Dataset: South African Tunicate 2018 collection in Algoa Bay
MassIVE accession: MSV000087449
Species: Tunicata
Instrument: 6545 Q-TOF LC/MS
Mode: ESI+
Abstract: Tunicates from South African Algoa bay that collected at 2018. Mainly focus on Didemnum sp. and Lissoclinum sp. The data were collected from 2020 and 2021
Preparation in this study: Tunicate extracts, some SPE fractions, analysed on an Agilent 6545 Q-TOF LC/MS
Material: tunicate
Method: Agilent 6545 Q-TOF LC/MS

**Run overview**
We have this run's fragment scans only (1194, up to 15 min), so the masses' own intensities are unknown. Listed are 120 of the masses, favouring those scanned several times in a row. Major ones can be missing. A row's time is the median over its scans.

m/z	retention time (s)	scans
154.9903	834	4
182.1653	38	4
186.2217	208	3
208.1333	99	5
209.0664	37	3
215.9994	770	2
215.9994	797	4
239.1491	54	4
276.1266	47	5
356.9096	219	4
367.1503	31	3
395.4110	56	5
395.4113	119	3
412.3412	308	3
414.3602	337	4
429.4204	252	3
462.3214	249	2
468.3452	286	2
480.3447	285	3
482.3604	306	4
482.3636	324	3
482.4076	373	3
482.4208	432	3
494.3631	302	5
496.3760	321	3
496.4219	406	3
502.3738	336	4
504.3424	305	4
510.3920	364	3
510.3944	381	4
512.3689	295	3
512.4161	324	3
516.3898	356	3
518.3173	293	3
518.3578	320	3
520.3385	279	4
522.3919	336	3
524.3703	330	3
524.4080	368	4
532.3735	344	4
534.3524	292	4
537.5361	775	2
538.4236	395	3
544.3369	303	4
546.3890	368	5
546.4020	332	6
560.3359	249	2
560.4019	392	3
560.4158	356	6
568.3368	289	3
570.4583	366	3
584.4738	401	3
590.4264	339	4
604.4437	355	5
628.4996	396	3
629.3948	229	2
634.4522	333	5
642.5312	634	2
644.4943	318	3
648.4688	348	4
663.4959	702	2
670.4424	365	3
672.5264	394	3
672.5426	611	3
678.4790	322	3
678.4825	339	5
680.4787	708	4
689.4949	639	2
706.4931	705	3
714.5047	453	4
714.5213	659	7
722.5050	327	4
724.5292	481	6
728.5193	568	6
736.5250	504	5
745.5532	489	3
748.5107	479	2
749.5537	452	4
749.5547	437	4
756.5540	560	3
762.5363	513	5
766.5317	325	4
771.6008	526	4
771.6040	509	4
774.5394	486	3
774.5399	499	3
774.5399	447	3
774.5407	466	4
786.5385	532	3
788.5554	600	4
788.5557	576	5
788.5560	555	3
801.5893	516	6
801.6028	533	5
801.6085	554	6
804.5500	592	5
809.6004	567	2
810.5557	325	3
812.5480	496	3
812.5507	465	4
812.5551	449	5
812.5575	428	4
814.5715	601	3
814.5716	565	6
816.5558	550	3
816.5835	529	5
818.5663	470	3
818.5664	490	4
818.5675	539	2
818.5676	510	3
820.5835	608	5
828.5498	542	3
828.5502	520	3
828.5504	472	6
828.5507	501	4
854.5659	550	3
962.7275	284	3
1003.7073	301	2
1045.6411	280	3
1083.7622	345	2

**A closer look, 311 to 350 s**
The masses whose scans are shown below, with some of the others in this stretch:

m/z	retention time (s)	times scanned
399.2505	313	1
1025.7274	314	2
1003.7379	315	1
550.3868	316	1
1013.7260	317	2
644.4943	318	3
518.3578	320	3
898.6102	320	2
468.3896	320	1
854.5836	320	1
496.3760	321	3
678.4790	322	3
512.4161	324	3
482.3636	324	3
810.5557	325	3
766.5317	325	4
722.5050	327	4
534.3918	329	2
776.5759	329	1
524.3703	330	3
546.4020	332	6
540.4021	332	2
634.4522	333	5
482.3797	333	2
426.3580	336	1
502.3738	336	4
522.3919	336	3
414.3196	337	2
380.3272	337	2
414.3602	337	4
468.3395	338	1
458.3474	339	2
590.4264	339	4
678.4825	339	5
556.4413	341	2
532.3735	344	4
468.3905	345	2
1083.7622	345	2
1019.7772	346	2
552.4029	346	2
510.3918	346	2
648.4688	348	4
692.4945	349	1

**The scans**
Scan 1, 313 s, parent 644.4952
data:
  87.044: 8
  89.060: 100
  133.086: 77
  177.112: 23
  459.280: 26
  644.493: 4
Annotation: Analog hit: Polidocanol | CCCCCCCCCCCCOCCOCCOCCOCCOCCOCCOCCOCCOCCO | [M+NH4]+ | delta +44.0262 | +C2H4O. Formula C32H66O11, [M+NH4]+. The formula is firmer than the structure.
Peaks: 87.044 = C4H7O2+; 89.060 = C4H9O2+; 133.086 = C6H13O3+; 177.112 = C8H17O4+; 459.280 = C20H43O11+; 644.493 = C32H70NO11+ (precursor)

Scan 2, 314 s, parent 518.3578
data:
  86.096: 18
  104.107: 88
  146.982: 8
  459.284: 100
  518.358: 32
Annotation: Likely the lipid LPC O-17:0 (C25H54NO6P, [M+Na]+).
Peaks: 86.096 = C5H12N+; 104.107 = C5H14NO+; 146.982 = C2H5NaO4P+; 459.284 = C22H45NaO6P+; 518.358 = C25H54NNaO6P+ (precursor)

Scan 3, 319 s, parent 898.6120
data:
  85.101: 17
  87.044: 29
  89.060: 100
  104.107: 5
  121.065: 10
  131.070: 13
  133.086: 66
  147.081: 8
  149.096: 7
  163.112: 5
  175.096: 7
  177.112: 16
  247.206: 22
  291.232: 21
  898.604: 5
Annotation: [M+NH4]+ of C45H84O16; a weak lead is CCCCCCCCCc1ccc(OCCOCCOCCOCCOCCOCCOCCOCCOCCOCCOCCOCCOCCOCCOCCO)cc1 or something close to it.
Possible structures for C45H84O16 [M+NH4]+ (probability): CCCCCCCCCc1ccc(OCCOCCOCCOCCOCCOCCOCCOCCOCCOCCOCCOCCOCCOCCOCCO)cc1: 0.39; CCC(C)CCC(CC)c1ccc(OCCOCCOCCOCCOCCOCCOCCOCCOCCOCCOCCOCCOCCOCCOCCO)cc1: 0.04; none of these: 0.57
Peaks: 85.101 = C6H13+; 87.044 = C4H7O2+; 89.060 = C4H9O2+; 121.065 = C8H9O+; 131.070 = C6H11O3+; 133.086 = C6H13O3+; 147.081 = C10H11O+; 149.096 = C10H13O+; 163.112 = C11H15O+; 175.096 = C8H15O4+; 177.112 = C8H17O4+; 247.206 = C17H27O+; 291.232 = C19H31O2+; 898.604 = C45H88NO16+ (precursor)

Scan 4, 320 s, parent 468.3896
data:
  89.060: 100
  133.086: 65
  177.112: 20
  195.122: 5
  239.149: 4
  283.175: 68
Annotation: Ion C24H54NO7+, likely [M+NH4]+ of C24H50O7; structure open. Class: Organooxygen compounds.
Possible structures for C24H50O7 [M+NH4]+ (probability): Hexaethylene glycol monododecyl ether, CCCCCCCCCCCCOCCOCCOCCOCCOCCOCCO: 0.38; CCCCCCCCCCC(C)OCCOCCOCCOCCOCCOCCO (in silico): 0.05; none of these: 0.57
Peaks: 195.122 = C8H19O5+; 239.149 = C10H23O6+; 283.175 = C12H27O7+

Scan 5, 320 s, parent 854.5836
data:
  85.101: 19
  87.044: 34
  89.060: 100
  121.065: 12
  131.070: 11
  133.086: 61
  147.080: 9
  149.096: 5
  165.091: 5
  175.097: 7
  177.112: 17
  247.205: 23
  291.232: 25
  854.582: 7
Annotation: [M+NH4]+ of C43H80O15; a weak lead is CCCCCCCCCc1ccc(OCCOCCOCCOCCOCCOCCOCCOCCOCCOCCOCCOCCOCCOCCO)cc1 or something close to it.
Possible structures for C43H80O15 [M+NH4]+ (probability): CCCCCCCCCc1ccc(OCCOCCOCCOCCOCCOCCOCCOCCOCCOCCOCCOCCOCCOCCO)cc1: 0.33; CCC(C)CCC(CC)c1ccc(OCCOCCOCCOCCOCCOCCOCCOCCOCCOCCOCCOCCOCCOCCO)cc1: 0.06; CCCCCCC(C)(C)c1ccc(OCCOCCOCCOCCOCCOCCOCCOCCOCCOCCOCCOCCOCCOCCO)cc1: 0.04; none of these: 0.57
Peaks: 85.101 = C6H13+; 87.044 = C4H7O2+; 89.060 = C4H9O2+; 121.065 = C8H9O+; 131.070 = C6H11O3+; 133.086 = C6H13O3+; 147.080 = C10H11O+; 149.096 = C10H13O+; 165.091 = C10H13O2+; 175.097 = C8H15O4+; 177.112 = C8H17O4+; 247.205 = C17H27O+; 291.232 = C19H31O2+; 854.582 = C43H84NO15+ (precursor)

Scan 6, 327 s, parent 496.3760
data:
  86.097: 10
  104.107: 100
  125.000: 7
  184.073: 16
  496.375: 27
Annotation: This mass peaks at the same time as that of scan 2, and together they fit one molecule, C25H54NO6P, as [M+Na]+ there and [M+H]+ here. Likely the lipid LPC O-17:0 (C25H54NO6P, [M+H]+).
Peaks: 86.097 = C5H12N+; 104.107 = C5H14NO+; 125.000 = C2H6O4P+; 496.375 = C25H55NO6P+ (precursor)

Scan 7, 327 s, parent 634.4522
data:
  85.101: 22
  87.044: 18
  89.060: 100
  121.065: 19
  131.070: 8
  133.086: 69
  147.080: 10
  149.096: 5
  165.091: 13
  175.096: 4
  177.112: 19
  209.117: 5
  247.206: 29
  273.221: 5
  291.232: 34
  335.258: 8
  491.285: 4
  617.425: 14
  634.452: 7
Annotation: [M+NH4]+ of Nonoxynol-9 (C33H60O10); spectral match. CCCCCCCCCc1ccc(OCCOCCOCCOCCOCCOCCOCCOCCOCCO)cc1.
Peaks: 85.101 = C6H13+ from *CCCCCC; 87.044 = C4H7O2+; 89.060 = C4H9O2+ from *CCOCCO; 121.065 = C8H9O+; 131.070 = C6H11O3+; 133.086 = C6H13O3+ from *CCOCCOCCO; 147.080 = C10H11O+; 149.096 = C10H13O+; 165.091 = C10H13O2+; 175.096 = C8H15O4+; 177.112 = C8H17O4+ from *CCOCCOCCOCCO; 209.117 = C12H17O3+; 247.206 = C17H27O+ from *CCOc1ccc(CCCCCCCCC)cc1; 273.221 = C19H29O+; 291.232 = C19H31O2+ from *CCOCCOc1ccc(CCCCCCCCC)cc1; 335.258 = C21H35O3+ from *CCOCCOCCOc1ccc(CCCCCCCCC)cc1; 491.285 = C24H43O10+ from *c1ccc(OCCOCCOCCOCCOCCOCCOCCOCCOCCO)cc1; 617.425 = C33H61O10+; 634.452 = C33H64NO10+ (precursor)

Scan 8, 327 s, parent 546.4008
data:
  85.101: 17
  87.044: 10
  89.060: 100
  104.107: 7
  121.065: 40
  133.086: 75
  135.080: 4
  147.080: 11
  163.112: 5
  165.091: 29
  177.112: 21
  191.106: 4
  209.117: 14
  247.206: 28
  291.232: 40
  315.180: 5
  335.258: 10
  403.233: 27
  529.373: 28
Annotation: The ion is C29H56NO8+. Class: Benzene and substituted derivatives.
Peaks: 85.101 = C6H13+; 87.044 = C4H7O2+; 121.065 = C8H9O+; 135.080 = C9H11O+; 147.080 = C10H11O+; 163.112 = C11H15O+; 165.091 = C10H13O2+; 191.106 = C12H15O2+; 209.117 = C12H17O3+; 247.206 = C17H27O+; 291.232 = C19H31O2+; 315.180 = C16H27O6+; 403.233 = C20H35O8+; 529.373 = C29H53O8+

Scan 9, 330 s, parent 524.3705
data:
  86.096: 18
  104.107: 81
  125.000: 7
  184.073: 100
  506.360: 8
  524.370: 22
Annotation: Level 3: LPC 18:0 | C26H54NO7P | [M+H]+. The spectrum gives chain length, not branching or attachment site.
Peaks: 86.096 = C5H12N+; 104.107 = C5H14NO+; 125.000 = C2H6O4P+; 506.360 = C26H53NO6P+; 524.370 = C26H55NO7P+ (precursor)

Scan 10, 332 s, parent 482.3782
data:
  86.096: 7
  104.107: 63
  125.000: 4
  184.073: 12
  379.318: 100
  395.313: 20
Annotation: Low-mass fragments fit 104.107 C5H14NO+, 86.096 C5H12N+. Often a marker: 104.107 (choline); isomers are possible.

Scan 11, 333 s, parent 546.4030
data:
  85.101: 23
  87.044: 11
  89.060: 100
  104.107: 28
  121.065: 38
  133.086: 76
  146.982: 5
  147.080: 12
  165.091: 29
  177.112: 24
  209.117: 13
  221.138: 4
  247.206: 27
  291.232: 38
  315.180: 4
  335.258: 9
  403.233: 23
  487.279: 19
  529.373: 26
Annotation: The ion is C29H56NO8+.
Peaks: 85.101 = C6H13+; 87.044 = C4H7O2+; 121.065 = C8H9O+; 147.080 = C10H11O+; 165.091 = C10H13O2+; 209.117 = C12H17O3+; 247.206 = C17H27O+; 291.232 = C19H31O2+; 315.180 = C16H27O6+; 403.233 = C20H35O8+; 529.373 = C29H53O8+

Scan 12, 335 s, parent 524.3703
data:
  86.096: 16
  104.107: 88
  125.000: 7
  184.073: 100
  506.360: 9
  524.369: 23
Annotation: Lipid: LPC 18:0 (C26H54NO7P, [M+H]+).
Peaks: 86.096 = C5H12N+; 104.107 = C5H14NO+; 125.000 = C2H6O4P+; 506.360 = C26H53NO6P+; 524.369 = C26H55NO7P+ (precursor)

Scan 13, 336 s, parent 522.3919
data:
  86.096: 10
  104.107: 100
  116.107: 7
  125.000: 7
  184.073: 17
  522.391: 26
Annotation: [M+H]+ of LPC O-19:1, C27H56NO6P.
Peaks: 86.096 = C5H12N+; 104.107 = C5H14NO+; 116.107 = C6H14NO+; 125.000 = C2H6O4P+; 522.391 = C27H57NO6P+ (precursor)

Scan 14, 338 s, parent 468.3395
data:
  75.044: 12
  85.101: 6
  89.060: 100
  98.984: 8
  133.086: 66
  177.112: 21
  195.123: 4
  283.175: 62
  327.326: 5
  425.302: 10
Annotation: Low-mass fragments fit 89.060 C4H9O2+, 85.101 C6H13+, 75.044 C3H7O2+. Often a marker: 89.060 (polyethylene glycol unit); isomers are possible.

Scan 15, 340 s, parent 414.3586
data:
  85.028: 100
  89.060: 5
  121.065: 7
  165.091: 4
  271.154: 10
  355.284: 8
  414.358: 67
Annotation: Lipid: CAR 17:0 (C24H47NO4, [M+H]+).
Peaks: 85.028 = C4H5O2+; 121.065 = C8H9O+; 165.091 = C10H13O2+; 355.284 = C21H39O4+; 414.358 = C24H48NO4+ (precursor)

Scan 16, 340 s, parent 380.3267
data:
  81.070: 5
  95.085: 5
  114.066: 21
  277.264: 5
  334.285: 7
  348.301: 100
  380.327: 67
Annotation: The ion is C22H42N3O2+.
Peaks: 81.070 = C6H9+; 95.085 = C7H11+; 114.066 = C4H8N3O+; 277.264 = C18H33N2+; 334.285 = C20H36N3O+; 348.301 = C21H38N3O+; 380.327 = C22H42N3O2+ (precursor)

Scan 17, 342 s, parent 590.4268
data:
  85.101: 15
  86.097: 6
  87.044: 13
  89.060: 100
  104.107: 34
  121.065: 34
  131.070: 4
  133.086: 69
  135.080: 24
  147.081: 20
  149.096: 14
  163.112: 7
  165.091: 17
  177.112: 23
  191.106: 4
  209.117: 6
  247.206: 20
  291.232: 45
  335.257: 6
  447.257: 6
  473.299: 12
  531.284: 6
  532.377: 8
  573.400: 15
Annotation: The ion is C31H60NO9+. Class: Phenol ethers.
Peaks: 85.101 = C6H13+; 87.044 = C4H7O2+; 121.065 = C8H9O+; 131.070 = C6H11O3+; 135.080 = C9H11O+; 147.081 = C10H11O+; 149.096 = C10H13O+; 163.112 = C11H15O+; 165.091 = C10H13O2+; 191.106 = C12H15O2+; 209.117 = C12H17O3+; 247.206 = C17H27O+; 291.232 = C19H31O2+; 447.257 = C22H39O9+; 473.299 = C24H43NO8+•; 573.400 = C31H57O9+

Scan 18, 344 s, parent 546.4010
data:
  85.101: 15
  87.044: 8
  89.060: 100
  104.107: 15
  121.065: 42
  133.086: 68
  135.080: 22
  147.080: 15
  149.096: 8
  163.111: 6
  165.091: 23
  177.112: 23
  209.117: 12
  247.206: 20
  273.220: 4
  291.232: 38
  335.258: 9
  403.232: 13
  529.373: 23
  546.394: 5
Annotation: The ion is C29H56NO8+.
Peaks: 85.101 = C6H13+; 87.044 = C4H7O2+; 121.065 = C8H9O+; 135.080 = C9H11O+; 147.080 = C10H11O+; 149.096 = C10H13O+; 163.111 = C11H15O+; 165.091 = C10H13O2+; 209.117 = C12H17O3+; 247.206 = C17H27O+; 273.220 = C19H29O+; 291.232 = C19H31O2+; 403.232 = C20H35O8+; 529.373 = C29H53O8+; 546.394 = C29H56NO8+ (precursor)

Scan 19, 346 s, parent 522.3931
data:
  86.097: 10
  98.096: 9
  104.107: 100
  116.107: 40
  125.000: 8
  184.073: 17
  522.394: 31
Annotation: [M+H]+ of LPC O-19:1, C27H56NO6P.
Peaks: 86.097 = C5H12N+; 98.096 = C6H12N+; 104.107 = C5H14NO+; 116.107 = C6H14NO+; 125.000 = C2H6O4P+; 522.394 = C27H57NO6P+ (precursor)

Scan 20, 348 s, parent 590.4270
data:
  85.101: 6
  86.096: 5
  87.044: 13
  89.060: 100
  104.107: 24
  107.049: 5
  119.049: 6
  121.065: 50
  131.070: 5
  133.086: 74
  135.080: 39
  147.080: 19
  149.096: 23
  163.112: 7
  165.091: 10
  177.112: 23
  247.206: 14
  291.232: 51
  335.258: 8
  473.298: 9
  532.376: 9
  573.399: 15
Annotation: The ion is C31H60NO9+. Class: Phenol ethers.
Peaks: 85.101 = C6H13+; 87.044 = C4H7O2+; 107.049 = C7H7O+; 119.049 = C8H7O+; 121.065 = C8H9O+; 131.070 = C6H11O3+; 135.080 = C9H11O+; 147.080 = C10H11O+; 149.096 = C10H13O+; 163.112 = C11H15O+; 165.091 = C10H13O2+; 247.206 = C17H27O+; 291.232 = C19H31O2+; 573.399 = C31H57O9+

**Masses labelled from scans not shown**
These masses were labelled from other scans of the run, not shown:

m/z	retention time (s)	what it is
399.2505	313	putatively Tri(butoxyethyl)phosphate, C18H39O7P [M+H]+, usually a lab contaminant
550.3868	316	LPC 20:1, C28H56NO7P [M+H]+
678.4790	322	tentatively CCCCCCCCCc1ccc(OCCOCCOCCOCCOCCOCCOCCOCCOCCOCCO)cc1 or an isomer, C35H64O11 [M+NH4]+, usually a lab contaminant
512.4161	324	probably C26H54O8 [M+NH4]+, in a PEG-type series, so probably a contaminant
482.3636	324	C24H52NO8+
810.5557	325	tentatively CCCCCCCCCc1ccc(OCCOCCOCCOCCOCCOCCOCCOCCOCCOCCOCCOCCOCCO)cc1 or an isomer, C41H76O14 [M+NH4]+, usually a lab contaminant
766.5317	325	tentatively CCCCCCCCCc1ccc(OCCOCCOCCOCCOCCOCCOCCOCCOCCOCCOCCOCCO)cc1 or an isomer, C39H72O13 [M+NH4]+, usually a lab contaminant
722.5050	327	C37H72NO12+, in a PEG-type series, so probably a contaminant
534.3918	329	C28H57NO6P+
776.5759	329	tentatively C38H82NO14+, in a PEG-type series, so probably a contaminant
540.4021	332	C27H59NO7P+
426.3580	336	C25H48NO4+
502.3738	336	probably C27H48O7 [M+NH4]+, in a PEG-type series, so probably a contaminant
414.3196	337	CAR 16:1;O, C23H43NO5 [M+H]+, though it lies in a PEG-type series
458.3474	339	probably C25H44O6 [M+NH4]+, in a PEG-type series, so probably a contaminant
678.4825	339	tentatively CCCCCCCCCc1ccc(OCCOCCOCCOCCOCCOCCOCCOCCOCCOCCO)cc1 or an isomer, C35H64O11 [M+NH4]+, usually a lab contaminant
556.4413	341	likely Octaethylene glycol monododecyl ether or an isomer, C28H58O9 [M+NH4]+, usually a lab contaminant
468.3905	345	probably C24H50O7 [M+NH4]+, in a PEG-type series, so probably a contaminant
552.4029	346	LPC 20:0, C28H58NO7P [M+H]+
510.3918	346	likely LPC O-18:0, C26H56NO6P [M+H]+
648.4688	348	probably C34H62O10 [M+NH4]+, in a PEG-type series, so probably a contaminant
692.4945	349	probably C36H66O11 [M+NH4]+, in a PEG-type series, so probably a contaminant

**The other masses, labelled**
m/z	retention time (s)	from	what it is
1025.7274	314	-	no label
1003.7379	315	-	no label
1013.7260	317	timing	probably [2M+Na]+ of the molecule that gives 496.3760 (likely LPC O-17:0)
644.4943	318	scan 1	probably C32H66O11 [M+NH4]+, in a PEG-type series, so probably a contaminant
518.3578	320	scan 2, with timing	probably [M+Na]+ of the molecule that gives 496.3760 (likely LPC O-17:0)
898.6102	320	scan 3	tentatively CCCCCCCCCc1ccc(OCCOCCOCCOCCOCCOCCOCCOCCOCCOCCOCCOCCOCCOCCOCCO)cc1 or an isomer, C45H84O16 [M+NH4]+, usually a lab contaminant
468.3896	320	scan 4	probably C24H50O7 [M+NH4]+, in a PEG-type series, so probably a contaminant
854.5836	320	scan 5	tentatively CCCCCCCCCc1ccc(OCCOCCOCCOCCOCCOCCOCCOCCOCCOCCOCCOCCOCCOCCO)cc1 or an isomer, C43H80O15 [M+NH4]+, usually a lab contaminant
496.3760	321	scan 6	likely LPC O-17:0, C25H54NO6P [M+H]+
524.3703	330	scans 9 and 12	LPC 18:0, C26H54NO7P [M+H]+
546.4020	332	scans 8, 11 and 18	C29H56NO8+, in a PEG-type series, so probably a contaminant
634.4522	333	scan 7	putatively Nonoxynol-9, C33H60O10 [M+NH4]+, usually a lab contaminant
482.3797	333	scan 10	no label
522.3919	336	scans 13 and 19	LPC O-19:1, C27H56NO6P [M+H]+
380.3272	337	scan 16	C22H42N3O2+
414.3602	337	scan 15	CAR 17:0, C24H47NO4 [M+H]+
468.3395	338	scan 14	no label
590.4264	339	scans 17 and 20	C31H60NO9+, in a PEG-type series, so probably a contaminant
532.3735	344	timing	probably [M+Na]+ of the molecule that gives 510.3918 (likely LPC O-18:0)
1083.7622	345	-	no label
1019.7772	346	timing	probably [2M+H]+ of the molecule that gives 510.3918 (likely LPC O-18:0)

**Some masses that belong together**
- At 321 s, 3 masses probably come from one molecule, likely LPC O-17:0 (C25H54NO6P): 496.3760 [M+H]+, 518.3578 [M+Na]+ and 1013.7260 [2M+Na]+.
- At 346 s, 3 masses probably come from one molecule, likely LPC O-18:0 (C26H56NO6P): 510.3918 [M+H]+, 532.3735 [M+Na]+ and 1019.7772 [2M+H]+.